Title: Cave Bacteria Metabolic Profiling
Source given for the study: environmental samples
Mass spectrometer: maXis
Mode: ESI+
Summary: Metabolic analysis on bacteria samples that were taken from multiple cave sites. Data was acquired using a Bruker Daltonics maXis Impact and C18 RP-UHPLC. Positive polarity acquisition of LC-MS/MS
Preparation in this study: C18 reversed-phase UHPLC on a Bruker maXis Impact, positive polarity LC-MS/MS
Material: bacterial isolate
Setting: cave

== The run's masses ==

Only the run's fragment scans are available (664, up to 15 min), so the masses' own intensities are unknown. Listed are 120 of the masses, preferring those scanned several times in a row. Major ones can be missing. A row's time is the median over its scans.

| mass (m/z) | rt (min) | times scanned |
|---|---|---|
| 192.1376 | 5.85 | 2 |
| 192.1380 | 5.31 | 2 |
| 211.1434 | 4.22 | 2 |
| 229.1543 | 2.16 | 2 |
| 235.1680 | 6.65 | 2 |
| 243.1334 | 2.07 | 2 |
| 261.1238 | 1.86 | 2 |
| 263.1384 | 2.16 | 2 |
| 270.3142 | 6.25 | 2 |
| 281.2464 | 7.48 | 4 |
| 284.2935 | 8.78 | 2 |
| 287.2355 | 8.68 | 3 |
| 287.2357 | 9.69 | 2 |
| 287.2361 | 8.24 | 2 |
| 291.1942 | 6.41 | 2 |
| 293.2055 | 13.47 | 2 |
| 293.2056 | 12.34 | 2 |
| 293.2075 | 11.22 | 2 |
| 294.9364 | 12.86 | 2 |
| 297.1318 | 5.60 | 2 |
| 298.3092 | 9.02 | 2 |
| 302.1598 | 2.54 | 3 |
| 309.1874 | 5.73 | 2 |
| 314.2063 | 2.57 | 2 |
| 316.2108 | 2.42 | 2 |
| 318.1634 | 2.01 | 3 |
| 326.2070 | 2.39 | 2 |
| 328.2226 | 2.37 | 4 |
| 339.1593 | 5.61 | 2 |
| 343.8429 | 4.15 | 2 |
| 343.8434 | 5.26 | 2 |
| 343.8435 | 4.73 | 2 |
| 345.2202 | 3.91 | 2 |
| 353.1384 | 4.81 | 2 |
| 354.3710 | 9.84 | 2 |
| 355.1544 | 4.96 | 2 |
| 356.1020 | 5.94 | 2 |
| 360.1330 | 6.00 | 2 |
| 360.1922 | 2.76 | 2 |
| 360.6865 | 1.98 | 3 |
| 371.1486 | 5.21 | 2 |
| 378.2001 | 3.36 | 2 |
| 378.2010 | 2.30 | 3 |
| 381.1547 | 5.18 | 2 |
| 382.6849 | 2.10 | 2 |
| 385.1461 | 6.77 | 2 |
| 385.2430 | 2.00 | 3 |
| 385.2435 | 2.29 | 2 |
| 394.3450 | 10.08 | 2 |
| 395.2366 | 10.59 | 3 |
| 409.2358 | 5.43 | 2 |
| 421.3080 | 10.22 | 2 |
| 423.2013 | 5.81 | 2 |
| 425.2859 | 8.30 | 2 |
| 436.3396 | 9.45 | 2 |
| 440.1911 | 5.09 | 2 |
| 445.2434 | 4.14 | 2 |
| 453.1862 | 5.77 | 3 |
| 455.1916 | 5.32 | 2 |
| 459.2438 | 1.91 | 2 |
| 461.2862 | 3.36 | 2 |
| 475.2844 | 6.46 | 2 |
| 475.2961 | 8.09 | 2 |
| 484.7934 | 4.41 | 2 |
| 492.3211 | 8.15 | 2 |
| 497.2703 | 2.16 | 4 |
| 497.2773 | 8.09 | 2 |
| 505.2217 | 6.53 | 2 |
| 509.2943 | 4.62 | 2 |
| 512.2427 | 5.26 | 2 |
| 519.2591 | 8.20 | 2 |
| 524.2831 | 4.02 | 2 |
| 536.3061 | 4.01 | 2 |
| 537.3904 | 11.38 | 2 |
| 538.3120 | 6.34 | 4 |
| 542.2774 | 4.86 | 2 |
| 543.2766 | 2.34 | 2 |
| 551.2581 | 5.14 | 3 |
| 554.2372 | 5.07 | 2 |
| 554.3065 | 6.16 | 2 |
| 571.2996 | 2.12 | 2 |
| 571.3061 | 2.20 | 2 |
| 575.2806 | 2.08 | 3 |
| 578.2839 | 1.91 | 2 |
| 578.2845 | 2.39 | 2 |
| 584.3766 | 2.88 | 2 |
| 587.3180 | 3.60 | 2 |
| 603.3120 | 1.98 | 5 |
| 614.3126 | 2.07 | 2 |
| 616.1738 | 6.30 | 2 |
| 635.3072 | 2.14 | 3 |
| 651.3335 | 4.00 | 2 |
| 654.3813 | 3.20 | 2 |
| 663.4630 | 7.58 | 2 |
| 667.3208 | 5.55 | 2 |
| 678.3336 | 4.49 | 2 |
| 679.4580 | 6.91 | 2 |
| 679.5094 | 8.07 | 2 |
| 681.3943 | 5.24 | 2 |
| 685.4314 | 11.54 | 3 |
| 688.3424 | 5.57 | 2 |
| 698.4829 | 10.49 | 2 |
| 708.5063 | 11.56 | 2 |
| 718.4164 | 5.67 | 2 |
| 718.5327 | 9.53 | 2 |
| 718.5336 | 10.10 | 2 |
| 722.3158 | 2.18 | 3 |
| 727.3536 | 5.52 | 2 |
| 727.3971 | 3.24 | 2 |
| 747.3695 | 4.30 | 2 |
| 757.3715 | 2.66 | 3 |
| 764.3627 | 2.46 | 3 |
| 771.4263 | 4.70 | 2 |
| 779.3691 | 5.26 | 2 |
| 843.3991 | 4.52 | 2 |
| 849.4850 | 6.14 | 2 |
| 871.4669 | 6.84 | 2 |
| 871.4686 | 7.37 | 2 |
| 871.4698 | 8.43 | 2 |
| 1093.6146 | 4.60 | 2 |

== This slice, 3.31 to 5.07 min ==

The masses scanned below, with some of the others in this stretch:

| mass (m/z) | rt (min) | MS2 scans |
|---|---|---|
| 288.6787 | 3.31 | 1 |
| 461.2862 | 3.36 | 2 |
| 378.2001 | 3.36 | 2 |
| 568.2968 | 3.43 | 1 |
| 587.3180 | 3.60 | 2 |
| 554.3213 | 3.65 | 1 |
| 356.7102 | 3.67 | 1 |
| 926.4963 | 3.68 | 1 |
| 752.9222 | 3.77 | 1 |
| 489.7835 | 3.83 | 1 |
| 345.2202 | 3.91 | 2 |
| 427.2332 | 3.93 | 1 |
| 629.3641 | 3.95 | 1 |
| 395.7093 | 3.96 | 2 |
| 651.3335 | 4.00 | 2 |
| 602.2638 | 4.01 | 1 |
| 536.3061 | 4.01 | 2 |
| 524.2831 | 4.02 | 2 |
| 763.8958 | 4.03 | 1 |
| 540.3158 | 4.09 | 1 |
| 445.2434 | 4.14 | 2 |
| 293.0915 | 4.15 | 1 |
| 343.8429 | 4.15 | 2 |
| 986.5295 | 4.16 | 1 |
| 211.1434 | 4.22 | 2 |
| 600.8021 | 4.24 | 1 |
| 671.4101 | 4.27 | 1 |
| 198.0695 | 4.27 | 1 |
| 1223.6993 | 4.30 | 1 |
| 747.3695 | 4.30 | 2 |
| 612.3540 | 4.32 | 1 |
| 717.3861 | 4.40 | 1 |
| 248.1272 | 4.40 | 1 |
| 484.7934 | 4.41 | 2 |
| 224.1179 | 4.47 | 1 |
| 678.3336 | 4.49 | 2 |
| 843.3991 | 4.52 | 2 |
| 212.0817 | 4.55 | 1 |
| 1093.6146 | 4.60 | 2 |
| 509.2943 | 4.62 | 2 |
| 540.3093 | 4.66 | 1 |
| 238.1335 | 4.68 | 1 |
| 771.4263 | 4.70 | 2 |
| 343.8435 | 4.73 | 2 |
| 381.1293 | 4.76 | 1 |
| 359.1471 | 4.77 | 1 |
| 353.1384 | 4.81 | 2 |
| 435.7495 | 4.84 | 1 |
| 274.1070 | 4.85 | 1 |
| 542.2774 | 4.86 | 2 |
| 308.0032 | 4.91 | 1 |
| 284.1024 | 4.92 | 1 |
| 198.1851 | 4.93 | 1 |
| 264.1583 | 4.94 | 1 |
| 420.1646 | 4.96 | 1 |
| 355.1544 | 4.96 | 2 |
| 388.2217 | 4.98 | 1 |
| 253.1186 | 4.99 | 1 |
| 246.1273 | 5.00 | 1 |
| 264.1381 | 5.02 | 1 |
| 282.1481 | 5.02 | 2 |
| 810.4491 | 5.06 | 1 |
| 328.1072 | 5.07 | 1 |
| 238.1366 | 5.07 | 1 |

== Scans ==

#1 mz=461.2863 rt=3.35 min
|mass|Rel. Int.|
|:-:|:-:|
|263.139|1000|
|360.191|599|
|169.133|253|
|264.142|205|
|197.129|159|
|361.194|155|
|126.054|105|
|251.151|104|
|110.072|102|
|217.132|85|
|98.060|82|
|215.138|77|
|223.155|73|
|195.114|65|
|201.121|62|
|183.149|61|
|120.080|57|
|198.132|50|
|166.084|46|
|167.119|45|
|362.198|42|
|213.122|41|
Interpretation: Tentative formulas, best first: C22H41N2O8+, score 0.21. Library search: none.

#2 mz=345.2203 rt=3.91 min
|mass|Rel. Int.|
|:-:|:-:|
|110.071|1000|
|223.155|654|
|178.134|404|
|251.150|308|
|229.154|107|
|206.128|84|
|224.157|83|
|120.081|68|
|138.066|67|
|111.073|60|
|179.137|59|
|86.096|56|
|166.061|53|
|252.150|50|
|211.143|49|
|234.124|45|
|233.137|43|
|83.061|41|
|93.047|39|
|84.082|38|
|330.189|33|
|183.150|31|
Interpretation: Reads as magnesium adduct ion (MgC13H34N2O5Na+).

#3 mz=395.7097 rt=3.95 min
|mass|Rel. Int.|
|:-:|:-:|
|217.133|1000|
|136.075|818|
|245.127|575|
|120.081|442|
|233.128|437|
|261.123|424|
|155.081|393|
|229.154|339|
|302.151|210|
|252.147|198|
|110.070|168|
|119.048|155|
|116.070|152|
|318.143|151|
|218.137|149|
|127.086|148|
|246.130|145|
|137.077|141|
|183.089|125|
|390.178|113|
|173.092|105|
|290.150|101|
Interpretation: Fragments with one fitting formula: 116.070 C5H10NO2+. Formula: undetermined. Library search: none.

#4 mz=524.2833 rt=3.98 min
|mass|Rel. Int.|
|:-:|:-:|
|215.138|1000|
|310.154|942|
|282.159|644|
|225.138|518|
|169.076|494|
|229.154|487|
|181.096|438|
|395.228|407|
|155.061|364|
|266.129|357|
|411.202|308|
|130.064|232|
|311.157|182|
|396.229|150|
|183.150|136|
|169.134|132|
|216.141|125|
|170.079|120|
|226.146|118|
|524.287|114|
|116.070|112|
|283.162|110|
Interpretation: Fragments with one fitting formula: 116.070 C5H10NO2+. Formula: undetermined. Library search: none.

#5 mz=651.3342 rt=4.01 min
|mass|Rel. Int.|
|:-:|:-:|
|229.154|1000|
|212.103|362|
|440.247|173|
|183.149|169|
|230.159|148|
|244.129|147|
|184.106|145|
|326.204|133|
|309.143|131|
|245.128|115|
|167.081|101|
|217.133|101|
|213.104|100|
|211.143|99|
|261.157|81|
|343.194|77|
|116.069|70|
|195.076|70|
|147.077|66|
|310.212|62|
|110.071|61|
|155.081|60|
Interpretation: Likely formula C30H46N6O10 ([M+H]+, ion C30H47N6O10+). A better scan would help confirm this.
Annotated peaks: 110.071: C5H8N3+ | 147.077: C5H11N2O3+ | 155.081: C7H11N2O2+ | 167.081: C8H11N2O2+ | 183.149: C10H19N2O+ | 195.076: C9H11N2O3+ | 212.103: C9H14N3O3+ | 217.133: C13H17N2O+ | 229.154: C11H21N2O3+ | 244.129: C10H18N3O4+ | 245.128: C14H17N2O2+

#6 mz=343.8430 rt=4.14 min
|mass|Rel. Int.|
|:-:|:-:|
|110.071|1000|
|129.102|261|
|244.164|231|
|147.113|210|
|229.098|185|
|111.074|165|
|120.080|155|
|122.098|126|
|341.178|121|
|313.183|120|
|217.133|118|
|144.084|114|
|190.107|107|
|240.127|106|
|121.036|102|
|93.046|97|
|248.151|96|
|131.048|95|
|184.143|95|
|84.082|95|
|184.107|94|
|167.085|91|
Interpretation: Fragments with one fitting formula: 122.098 C8H12N+, 84.082 C5H10N+. Formula: undetermined. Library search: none.

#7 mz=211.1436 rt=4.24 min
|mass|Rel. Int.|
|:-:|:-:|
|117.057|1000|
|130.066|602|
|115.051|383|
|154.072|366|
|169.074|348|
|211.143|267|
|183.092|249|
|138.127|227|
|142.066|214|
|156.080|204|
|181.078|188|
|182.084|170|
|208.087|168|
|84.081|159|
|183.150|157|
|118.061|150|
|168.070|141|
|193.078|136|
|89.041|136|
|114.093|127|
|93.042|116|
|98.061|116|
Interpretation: [M+H]+ of C11H18N2O2; a weak lead is Cyclo(proline-leucine), CC(C)CC1NC(=O)C2CCCN2C1=O or something close to it. A better scan would help confirm this.
Annotated peaks: 84.081: C5H10N+ (C6H9NO2 lost) | 98.061: C5H8NO+ (C6H11NO lost) | 114.093: C6H12NO+ (C5H7NO lost) | 115.051: C4H7N2O2+ (C7H12 lost) | 130.066: C9H8N+ | 138.127: C9H16N+ (C2H3NO2 lost) | 183.150: C10H19N2O+ (CO lost) | 211.143: C11H19N2O2+ precursor

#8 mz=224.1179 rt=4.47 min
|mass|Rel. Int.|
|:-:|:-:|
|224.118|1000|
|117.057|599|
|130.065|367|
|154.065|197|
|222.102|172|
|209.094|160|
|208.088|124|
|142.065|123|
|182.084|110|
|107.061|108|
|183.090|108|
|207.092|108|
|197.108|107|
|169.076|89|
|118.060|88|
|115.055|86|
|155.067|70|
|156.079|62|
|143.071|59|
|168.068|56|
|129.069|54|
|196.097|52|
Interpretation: The ion is C14H14N3+. Class: Indoles and derivatives. A better scan would help confirm this.
Annotated peaks: 107.061: C6H7N2+ (C8H7N lost) | 115.055: C9H7+ (C5H7N3 lost) | 129.069: C10H9+ (C4H5N3 lost) | 130.065: C9H8N+ (C5H6N2 lost) | 142.065: C10H8N+ (C4H6N2 lost) | 154.065: C11H8N+ (C3H6N2 lost) | 169.076: C11H9N2+ (C3H5N lost) | 183.090: C12H11N2+ (C2H3N lost) | 197.108: C13H13N2+ (HCN lost) | 207.092: C14H11N2+ (NH3 lost) | 208.088: C13H10N3+ (CH4 lost) | 224.118: C14H14N3+ precursor

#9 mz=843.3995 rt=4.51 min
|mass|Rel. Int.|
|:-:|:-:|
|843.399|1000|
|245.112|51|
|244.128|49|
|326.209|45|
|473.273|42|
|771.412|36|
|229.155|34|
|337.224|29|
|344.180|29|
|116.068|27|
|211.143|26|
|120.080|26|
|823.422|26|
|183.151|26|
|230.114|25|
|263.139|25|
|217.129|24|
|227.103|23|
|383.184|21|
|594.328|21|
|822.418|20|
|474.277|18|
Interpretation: Likely formula C41H56N8O10 ([M+Na]+, ion C41H56N8NaO10+). Another ion of the same compound would help confirm this.
Annotated peaks: 183.151: C10H19N2O+ | 843.399: C41H56N8NaO10+ precursor

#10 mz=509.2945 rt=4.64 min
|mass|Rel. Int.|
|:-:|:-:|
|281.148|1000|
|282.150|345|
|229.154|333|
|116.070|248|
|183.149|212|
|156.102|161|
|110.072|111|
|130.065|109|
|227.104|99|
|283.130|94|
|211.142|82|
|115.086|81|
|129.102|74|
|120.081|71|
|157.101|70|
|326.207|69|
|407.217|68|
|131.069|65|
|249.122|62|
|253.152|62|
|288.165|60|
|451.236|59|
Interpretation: Likely formula C25H40N4O7 ([M+H]+, ion C25H41N4O7+). Class: Polypeptides. A better scan would help confirm this.
Annotated peaks: 110.072: C5H8N3+ | 115.086: C5H11N2O+ | 116.070: C5H10NO2+ | 120.081: C8H10N+ | 129.102: C6H13N2O+ | 130.065: C9H8N+ | 156.102: C8H14NO2+ | 157.101: C12H13+ | 183.149: C10H19N2O+ | 211.142: C6H19N4O4+ | 229.154: C11H21N2O3+ | 283.130: C13H19N2O5+ | 326.207: C16H28N3O4+ (C9H13NO3 lost) | 407.217: C21H31N2O6+ (C4H10N2O lost)

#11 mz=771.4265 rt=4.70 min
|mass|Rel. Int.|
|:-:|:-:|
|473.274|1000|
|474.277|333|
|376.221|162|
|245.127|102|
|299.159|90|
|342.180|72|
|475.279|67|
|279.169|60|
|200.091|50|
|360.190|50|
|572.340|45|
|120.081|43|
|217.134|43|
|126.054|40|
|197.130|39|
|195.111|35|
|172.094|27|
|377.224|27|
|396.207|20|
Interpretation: Best ion formula, uncertain: C39H59N6O10+.
Annotated peaks: 120.081: C8H10N+ | 200.091: C9H14NO4+ | 217.134: C13H17N2O+

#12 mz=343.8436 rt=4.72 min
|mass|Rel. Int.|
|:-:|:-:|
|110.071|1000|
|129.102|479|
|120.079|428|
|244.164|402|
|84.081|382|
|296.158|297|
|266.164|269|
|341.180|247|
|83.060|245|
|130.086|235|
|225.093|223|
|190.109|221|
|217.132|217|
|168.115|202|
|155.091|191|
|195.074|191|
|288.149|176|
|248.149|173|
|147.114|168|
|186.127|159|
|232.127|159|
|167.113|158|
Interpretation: Fragments with one fitting formula: 84.081 C5H10N+. Formula: undetermined. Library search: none.

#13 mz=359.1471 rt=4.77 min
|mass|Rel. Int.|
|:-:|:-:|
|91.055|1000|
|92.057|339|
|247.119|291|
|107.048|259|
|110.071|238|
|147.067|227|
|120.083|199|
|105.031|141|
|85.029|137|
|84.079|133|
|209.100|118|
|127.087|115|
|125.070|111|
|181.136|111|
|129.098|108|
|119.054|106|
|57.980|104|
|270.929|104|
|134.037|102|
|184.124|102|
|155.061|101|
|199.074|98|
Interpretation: Fragments with one fitting formula: 85.029 C4H5O2+, 84.079 C5H10N+. Formula: undetermined. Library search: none.

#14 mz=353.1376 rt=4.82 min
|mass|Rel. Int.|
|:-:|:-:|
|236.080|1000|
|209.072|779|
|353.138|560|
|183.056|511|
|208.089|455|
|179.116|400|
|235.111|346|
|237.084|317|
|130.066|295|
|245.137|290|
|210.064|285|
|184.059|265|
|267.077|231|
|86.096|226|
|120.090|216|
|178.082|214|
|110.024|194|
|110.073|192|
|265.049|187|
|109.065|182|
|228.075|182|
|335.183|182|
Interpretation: The ion is C22H17N4O+. A better scan would help confirm this.

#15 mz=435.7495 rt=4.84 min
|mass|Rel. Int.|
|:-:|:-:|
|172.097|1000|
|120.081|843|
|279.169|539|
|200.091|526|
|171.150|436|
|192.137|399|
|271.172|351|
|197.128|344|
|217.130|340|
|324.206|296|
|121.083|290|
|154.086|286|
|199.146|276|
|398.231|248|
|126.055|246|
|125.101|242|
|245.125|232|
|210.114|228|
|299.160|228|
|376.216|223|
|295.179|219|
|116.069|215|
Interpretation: Fragments with one fitting formula: 116.069 C5H10NO2+. Formula: undetermined. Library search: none.

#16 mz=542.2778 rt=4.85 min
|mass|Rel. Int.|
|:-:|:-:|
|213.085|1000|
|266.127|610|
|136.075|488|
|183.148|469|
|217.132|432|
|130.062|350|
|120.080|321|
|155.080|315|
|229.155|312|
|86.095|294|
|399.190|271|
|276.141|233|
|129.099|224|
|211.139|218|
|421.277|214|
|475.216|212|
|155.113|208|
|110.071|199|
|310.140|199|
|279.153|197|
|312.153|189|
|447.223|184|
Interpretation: Fragments with one fitting formula: 86.095 C5H12N+. Formula: undetermined. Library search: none.

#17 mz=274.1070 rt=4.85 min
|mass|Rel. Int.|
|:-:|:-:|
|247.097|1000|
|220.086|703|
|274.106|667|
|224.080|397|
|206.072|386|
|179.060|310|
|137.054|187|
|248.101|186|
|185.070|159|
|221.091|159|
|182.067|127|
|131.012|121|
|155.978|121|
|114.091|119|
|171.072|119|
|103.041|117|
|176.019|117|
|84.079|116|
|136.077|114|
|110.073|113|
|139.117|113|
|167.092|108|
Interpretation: Best ion formula, uncertain: C16H12N5+. A better scan would help confirm this.

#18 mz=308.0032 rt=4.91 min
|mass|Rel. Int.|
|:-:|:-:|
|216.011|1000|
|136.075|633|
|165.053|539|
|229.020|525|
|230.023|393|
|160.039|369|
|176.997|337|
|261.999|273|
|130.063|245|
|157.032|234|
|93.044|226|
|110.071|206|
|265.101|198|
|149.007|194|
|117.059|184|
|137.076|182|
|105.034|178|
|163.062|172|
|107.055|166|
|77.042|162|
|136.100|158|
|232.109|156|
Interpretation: Losses from the precursor: CH2O2 to 261.999. Tentative formulas, best first: C10H12Cl2N3O2S+, score 0.15. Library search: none.

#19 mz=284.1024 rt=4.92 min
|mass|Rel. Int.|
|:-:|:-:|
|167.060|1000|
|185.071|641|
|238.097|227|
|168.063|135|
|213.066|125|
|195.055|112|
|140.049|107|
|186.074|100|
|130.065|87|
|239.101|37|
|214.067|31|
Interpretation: [M+H]+ of C15H13N3O3; best candidate, uncertain: 2-(9H-pyrido[3,4-b]indole-3-carbonylamino)propanoic acid, CC(NC(=O)c1cc2c(cn1)[nH]c1ccccc12)C(=O)O. Class: Indoles and derivatives.
Candidates for C15H13N3O3 [M+H]+, with the chance of each: 2-(9H-pyrido[3,4-b]indole-3-carbonylamino)propanoic acid, CC(NC(=O)c1cc2c(cn1)[nH]c1ccccc12)C(=O)O, p=0.51 | CC(NC(=O)c1nccc2c1[nH]c1ccccc12)C(=O)O (in silico), p=0.08 | something else, p=0.41
Annotated peaks: 130.065: C9H8N+ (C6H6N2O3 lost) | 140.049: C10H6N+ (C5H8N2O3 lost) | 167.060: C11H7N2+ (C4H7NO3 lost) | 185.071: C11H9N2O+ (C4H5NO2 lost) | 195.055: C12H7N2O+ (C3H7NO2 lost) | 213.066: C12H9N2O2+ (C3H5NO lost) | 238.097: C14H12N3O+ (CH2O2 lost)

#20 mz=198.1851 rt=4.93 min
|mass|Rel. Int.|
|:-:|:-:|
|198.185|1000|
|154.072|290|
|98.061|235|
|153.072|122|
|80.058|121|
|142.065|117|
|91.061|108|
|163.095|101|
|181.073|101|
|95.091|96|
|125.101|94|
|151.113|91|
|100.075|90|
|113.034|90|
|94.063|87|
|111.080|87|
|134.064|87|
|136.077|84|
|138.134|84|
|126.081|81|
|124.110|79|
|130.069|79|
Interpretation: Best ion formula, uncertain: C12H24NO+.

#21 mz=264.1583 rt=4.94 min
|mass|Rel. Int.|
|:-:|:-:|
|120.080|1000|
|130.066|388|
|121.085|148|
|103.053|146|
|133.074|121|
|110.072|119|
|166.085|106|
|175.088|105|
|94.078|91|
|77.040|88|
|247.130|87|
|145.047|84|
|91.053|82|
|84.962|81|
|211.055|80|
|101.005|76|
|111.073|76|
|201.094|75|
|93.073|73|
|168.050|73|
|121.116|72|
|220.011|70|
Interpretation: Likely formula C15H21NO3 ([M+H]+, ion C15H22NO3+). Class: Carboxylic acids and derivatives.
Candidates for C15H21NO3 [M+H]+, with the chance of each: 2-(4-methylpentanoylamino)-3-phenylpropanoic acid, CC(C)CCC(=O)NC(Cc1ccccc1)C(=O)O, p=0.20 | Phe-C6:0, CCCCCC(=O)NC(Cc1ccccc1)C(=O)O, p=0.17 | something else, p=0.63
Annotated peaks: 77.040: C6H5+ (C9H17NO3 lost) | 91.053: C7H7+ (C8H15NO3 lost) | 103.053: C8H7+ (C7H15NO3 lost) | 120.080: C8H10N+ (C7H12O3 lost) | 130.066: C9H8N+ (C6H14O3 lost) | 166.085: C9H12NO2+ (C6H10O lost) | 247.130: C15H19O3+ (NH3 lost)

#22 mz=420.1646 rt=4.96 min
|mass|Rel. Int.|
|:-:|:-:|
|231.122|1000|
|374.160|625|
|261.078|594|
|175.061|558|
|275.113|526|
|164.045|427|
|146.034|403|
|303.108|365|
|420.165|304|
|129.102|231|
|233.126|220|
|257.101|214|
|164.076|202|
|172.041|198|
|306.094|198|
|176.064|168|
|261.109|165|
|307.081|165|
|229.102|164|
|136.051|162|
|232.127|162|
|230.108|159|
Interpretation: Likely formula C22H21N5O4 ([M+H]+, ion C22H22N5O4+).
Annotated peaks: 129.102: C6H13N2O+ | 136.051: C6H6N3O+ | 146.034: C7H4N3O+ | 164.045: C7H6N3O2+ | 172.041: C10H6NO2+ | 175.061: C8H7N4O+ | 229.102: C18H13+ (C4H9N5O4 lost) | 231.122: C12H15N4O+ (C10H7NO3 lost) | 257.101: C13H13N4O2+ (C9H9NO2 lost) | 261.078: C15H9N4O+ (C7H13NO3 lost) | 275.113: C13H15N4O3+ (C9H7NO lost) | 303.108: C14H15N4O4+ (C8H7N lost) | 307.081: C16H11N4O3+ (C6H11NO lost) | 374.160: C21H20N5O2+ (CH2O2 lost) | 420.165: C22H22N5O4+ precursor

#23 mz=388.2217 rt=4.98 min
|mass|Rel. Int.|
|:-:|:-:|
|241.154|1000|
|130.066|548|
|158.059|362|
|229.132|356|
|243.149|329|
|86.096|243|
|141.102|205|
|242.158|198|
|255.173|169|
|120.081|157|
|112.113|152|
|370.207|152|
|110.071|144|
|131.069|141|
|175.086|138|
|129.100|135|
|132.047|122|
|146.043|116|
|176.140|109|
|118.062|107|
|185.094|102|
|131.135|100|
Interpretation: Best ion formula, uncertain: C21H30N3O4+. A better scan would help confirm this.
Annotated peaks: 86.096: C5H12N+ | 110.071: C5H8N3+ | 112.113: C7H14N+ | 120.081: C8H10N+ | 130.066: C9H8N+ | 141.102: C7H13N2O+ | 146.043: C5H8NO4+ | 158.059: C10H8NO+ | 175.086: C10H11N2O+ | 176.140: C7H18N3O2+ | 185.094: C8H13N2O3+ | 229.132: C14H17N2O+ (C7H13NO3 lost) | 241.154: C12H21N2O3+ (C9H9NO lost) | 243.149: C15H19N2O+ (C6H11NO3 lost)

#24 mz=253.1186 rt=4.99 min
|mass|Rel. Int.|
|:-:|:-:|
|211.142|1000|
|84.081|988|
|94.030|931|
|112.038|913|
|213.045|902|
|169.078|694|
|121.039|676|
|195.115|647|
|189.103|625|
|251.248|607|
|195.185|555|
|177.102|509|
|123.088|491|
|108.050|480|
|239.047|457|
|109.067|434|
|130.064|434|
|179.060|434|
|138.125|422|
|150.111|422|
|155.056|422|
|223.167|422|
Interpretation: Best ion formula, uncertain: C12H17N2O4+. A better scan would help confirm this. Much of the strong signal is not assigned to this ion.

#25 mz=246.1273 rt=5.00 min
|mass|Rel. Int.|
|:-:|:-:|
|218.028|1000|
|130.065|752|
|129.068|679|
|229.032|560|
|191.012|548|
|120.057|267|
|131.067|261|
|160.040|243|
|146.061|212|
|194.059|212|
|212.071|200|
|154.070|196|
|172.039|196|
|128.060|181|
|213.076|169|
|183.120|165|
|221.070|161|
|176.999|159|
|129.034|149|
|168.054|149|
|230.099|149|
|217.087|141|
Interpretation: Best ion formula, uncertain: C18H16N+. A better scan would help confirm this. Much of the strong signal is not assigned to this ion.

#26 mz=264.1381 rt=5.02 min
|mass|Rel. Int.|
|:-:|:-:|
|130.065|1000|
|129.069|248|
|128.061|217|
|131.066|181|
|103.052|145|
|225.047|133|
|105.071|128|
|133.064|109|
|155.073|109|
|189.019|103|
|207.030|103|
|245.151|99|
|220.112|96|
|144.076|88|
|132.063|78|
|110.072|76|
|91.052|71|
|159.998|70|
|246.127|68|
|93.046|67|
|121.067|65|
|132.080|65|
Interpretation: Best ion formula, uncertain: C18H18NO+.
Annotated peaks: 105.071: C8H9+ (C10H9NO lost) | 129.069: C10H9+ (C8H9NO lost) | 130.065: C9H8N+ (C9H10O lost) | 132.080: C9H10N+ (C9H8O lost) | 133.064: C9H9O+ (C9H9N lost) | 220.112: C16H14N+ (C2H4O lost) | 246.127: C18H16N+ (H2O lost)

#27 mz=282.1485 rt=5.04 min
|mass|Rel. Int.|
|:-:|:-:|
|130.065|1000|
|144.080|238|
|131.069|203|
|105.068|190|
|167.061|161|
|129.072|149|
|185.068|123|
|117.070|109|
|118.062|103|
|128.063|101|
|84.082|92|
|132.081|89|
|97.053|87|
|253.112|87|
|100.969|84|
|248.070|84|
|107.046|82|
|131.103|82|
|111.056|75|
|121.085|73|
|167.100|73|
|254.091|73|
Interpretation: Best ion formula, uncertain: C18H20NO2+.
Candidates, with the chance of each: 1-phenyl-2-(4-phenylmorpholin-4-ium-4-yl)ethanone, O=C(C[N+]1(c2ccccc2)CCOCC1)c1ccccc1 as [M]+, p=0.27 | CC12COCC1C(c1ccccc1)ON2c1ccccc1 as [M+H]+, p=0.11 | (8-methyl-1,2,3,4-tetrahydroquinolin-7-yl)methyl benzoate, Cc1c(COC(=O)c2ccccc2)ccc2c1NCCC2 as [M+H]+, p=0.04 | something else, p=0.58
Annotated peaks: 84.082: C5H10N+ (C13H10O2 lost) | 105.068: C8H9+ (C10H11NO2 lost) | 117.070: C9H9+ (C9H11NO2 lost) | 130.065: C9H8N+ (C9H12O2 lost) | 132.081: C9H10N+ (C9H10O2 lost) | 144.080: C10H10N+ (C8H10O2 lost)

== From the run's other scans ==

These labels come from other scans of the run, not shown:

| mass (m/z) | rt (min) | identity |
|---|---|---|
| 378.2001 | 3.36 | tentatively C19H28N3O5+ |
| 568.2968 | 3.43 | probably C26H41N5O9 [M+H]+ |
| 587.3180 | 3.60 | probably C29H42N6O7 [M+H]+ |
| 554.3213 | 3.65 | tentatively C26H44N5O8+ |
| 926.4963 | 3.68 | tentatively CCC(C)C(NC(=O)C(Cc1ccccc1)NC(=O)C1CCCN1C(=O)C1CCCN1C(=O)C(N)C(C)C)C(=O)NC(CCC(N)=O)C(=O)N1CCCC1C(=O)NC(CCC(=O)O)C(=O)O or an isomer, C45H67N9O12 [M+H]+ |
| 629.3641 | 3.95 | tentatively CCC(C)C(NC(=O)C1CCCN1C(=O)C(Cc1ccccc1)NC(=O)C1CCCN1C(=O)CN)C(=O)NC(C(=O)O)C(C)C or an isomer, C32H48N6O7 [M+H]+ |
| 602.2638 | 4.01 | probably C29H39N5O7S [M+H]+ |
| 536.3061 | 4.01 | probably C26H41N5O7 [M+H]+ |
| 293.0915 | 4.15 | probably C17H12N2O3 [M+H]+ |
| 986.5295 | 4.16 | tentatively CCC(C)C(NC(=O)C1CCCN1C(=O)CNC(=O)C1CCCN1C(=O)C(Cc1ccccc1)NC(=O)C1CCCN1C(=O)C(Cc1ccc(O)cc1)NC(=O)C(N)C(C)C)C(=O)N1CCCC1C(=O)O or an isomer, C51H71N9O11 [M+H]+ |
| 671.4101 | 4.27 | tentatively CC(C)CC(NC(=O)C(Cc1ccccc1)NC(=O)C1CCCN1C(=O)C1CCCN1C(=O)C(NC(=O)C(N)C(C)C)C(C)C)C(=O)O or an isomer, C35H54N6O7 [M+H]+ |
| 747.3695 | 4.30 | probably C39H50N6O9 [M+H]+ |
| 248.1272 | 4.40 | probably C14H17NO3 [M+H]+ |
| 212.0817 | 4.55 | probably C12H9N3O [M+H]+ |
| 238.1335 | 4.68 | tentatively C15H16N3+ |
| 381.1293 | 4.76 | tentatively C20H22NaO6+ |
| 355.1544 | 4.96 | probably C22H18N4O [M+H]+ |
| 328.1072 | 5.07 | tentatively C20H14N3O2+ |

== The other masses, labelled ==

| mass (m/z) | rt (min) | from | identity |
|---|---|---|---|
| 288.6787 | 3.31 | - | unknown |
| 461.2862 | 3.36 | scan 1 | unknown |
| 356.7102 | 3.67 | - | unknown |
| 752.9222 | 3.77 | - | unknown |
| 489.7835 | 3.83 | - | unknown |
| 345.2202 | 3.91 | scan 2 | probably a magnesium adduct ion |
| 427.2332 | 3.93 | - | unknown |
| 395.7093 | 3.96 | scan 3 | unknown |
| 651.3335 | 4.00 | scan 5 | probably C30H46N6O10 [M+H]+ |
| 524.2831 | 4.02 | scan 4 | unknown |
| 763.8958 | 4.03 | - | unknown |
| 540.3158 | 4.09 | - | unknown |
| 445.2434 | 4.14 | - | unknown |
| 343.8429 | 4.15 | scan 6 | unknown |
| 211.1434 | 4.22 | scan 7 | tentatively Cyclo(proline-leucine) or an isomer, C11H18N2O2 [M+H]+ |
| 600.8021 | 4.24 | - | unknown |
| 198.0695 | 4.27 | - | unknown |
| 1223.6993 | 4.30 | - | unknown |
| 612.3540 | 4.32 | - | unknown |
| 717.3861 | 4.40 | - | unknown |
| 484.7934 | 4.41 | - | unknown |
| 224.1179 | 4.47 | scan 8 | probably C14H14N3+ |
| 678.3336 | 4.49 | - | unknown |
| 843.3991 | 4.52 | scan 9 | probably C41H56N8O10 [M+Na]+ |
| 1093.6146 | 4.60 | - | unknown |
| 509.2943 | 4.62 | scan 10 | probably C25H40N4O7 [M+H]+ |
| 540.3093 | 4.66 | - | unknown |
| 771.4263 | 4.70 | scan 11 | tentatively C39H59N6O10+ |
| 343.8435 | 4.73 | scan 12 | unknown |
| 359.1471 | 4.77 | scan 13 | unknown |
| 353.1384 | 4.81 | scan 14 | probably C22H17N4O+ |
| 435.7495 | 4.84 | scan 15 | unknown |
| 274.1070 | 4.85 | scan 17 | tentatively C16H12N5+ |
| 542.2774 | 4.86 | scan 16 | unknown |
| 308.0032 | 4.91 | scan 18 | unknown |
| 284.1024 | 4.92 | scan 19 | tentatively 2-(9H-pyrido[3,4-b]indole-3-carbonylamino)propanoic acid, C15H13N3O3 [M+H]+ |
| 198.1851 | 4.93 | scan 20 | tentatively C12H24NO+ |
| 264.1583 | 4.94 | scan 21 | probably C15H21NO3 [M+H]+ |
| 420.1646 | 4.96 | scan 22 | probably C22H21N5O4 [M+H]+ |
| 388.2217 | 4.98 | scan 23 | tentatively C21H30N3O4+ |
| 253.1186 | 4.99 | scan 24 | tentatively C12H17N2O4+ (the spectrum may be mixed) |
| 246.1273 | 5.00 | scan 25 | tentatively C18H16N+ (the spectrum may be mixed) |
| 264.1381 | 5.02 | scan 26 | tentatively C18H18NO+ |
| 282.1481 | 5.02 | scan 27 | tentatively C18H20NO2+ |
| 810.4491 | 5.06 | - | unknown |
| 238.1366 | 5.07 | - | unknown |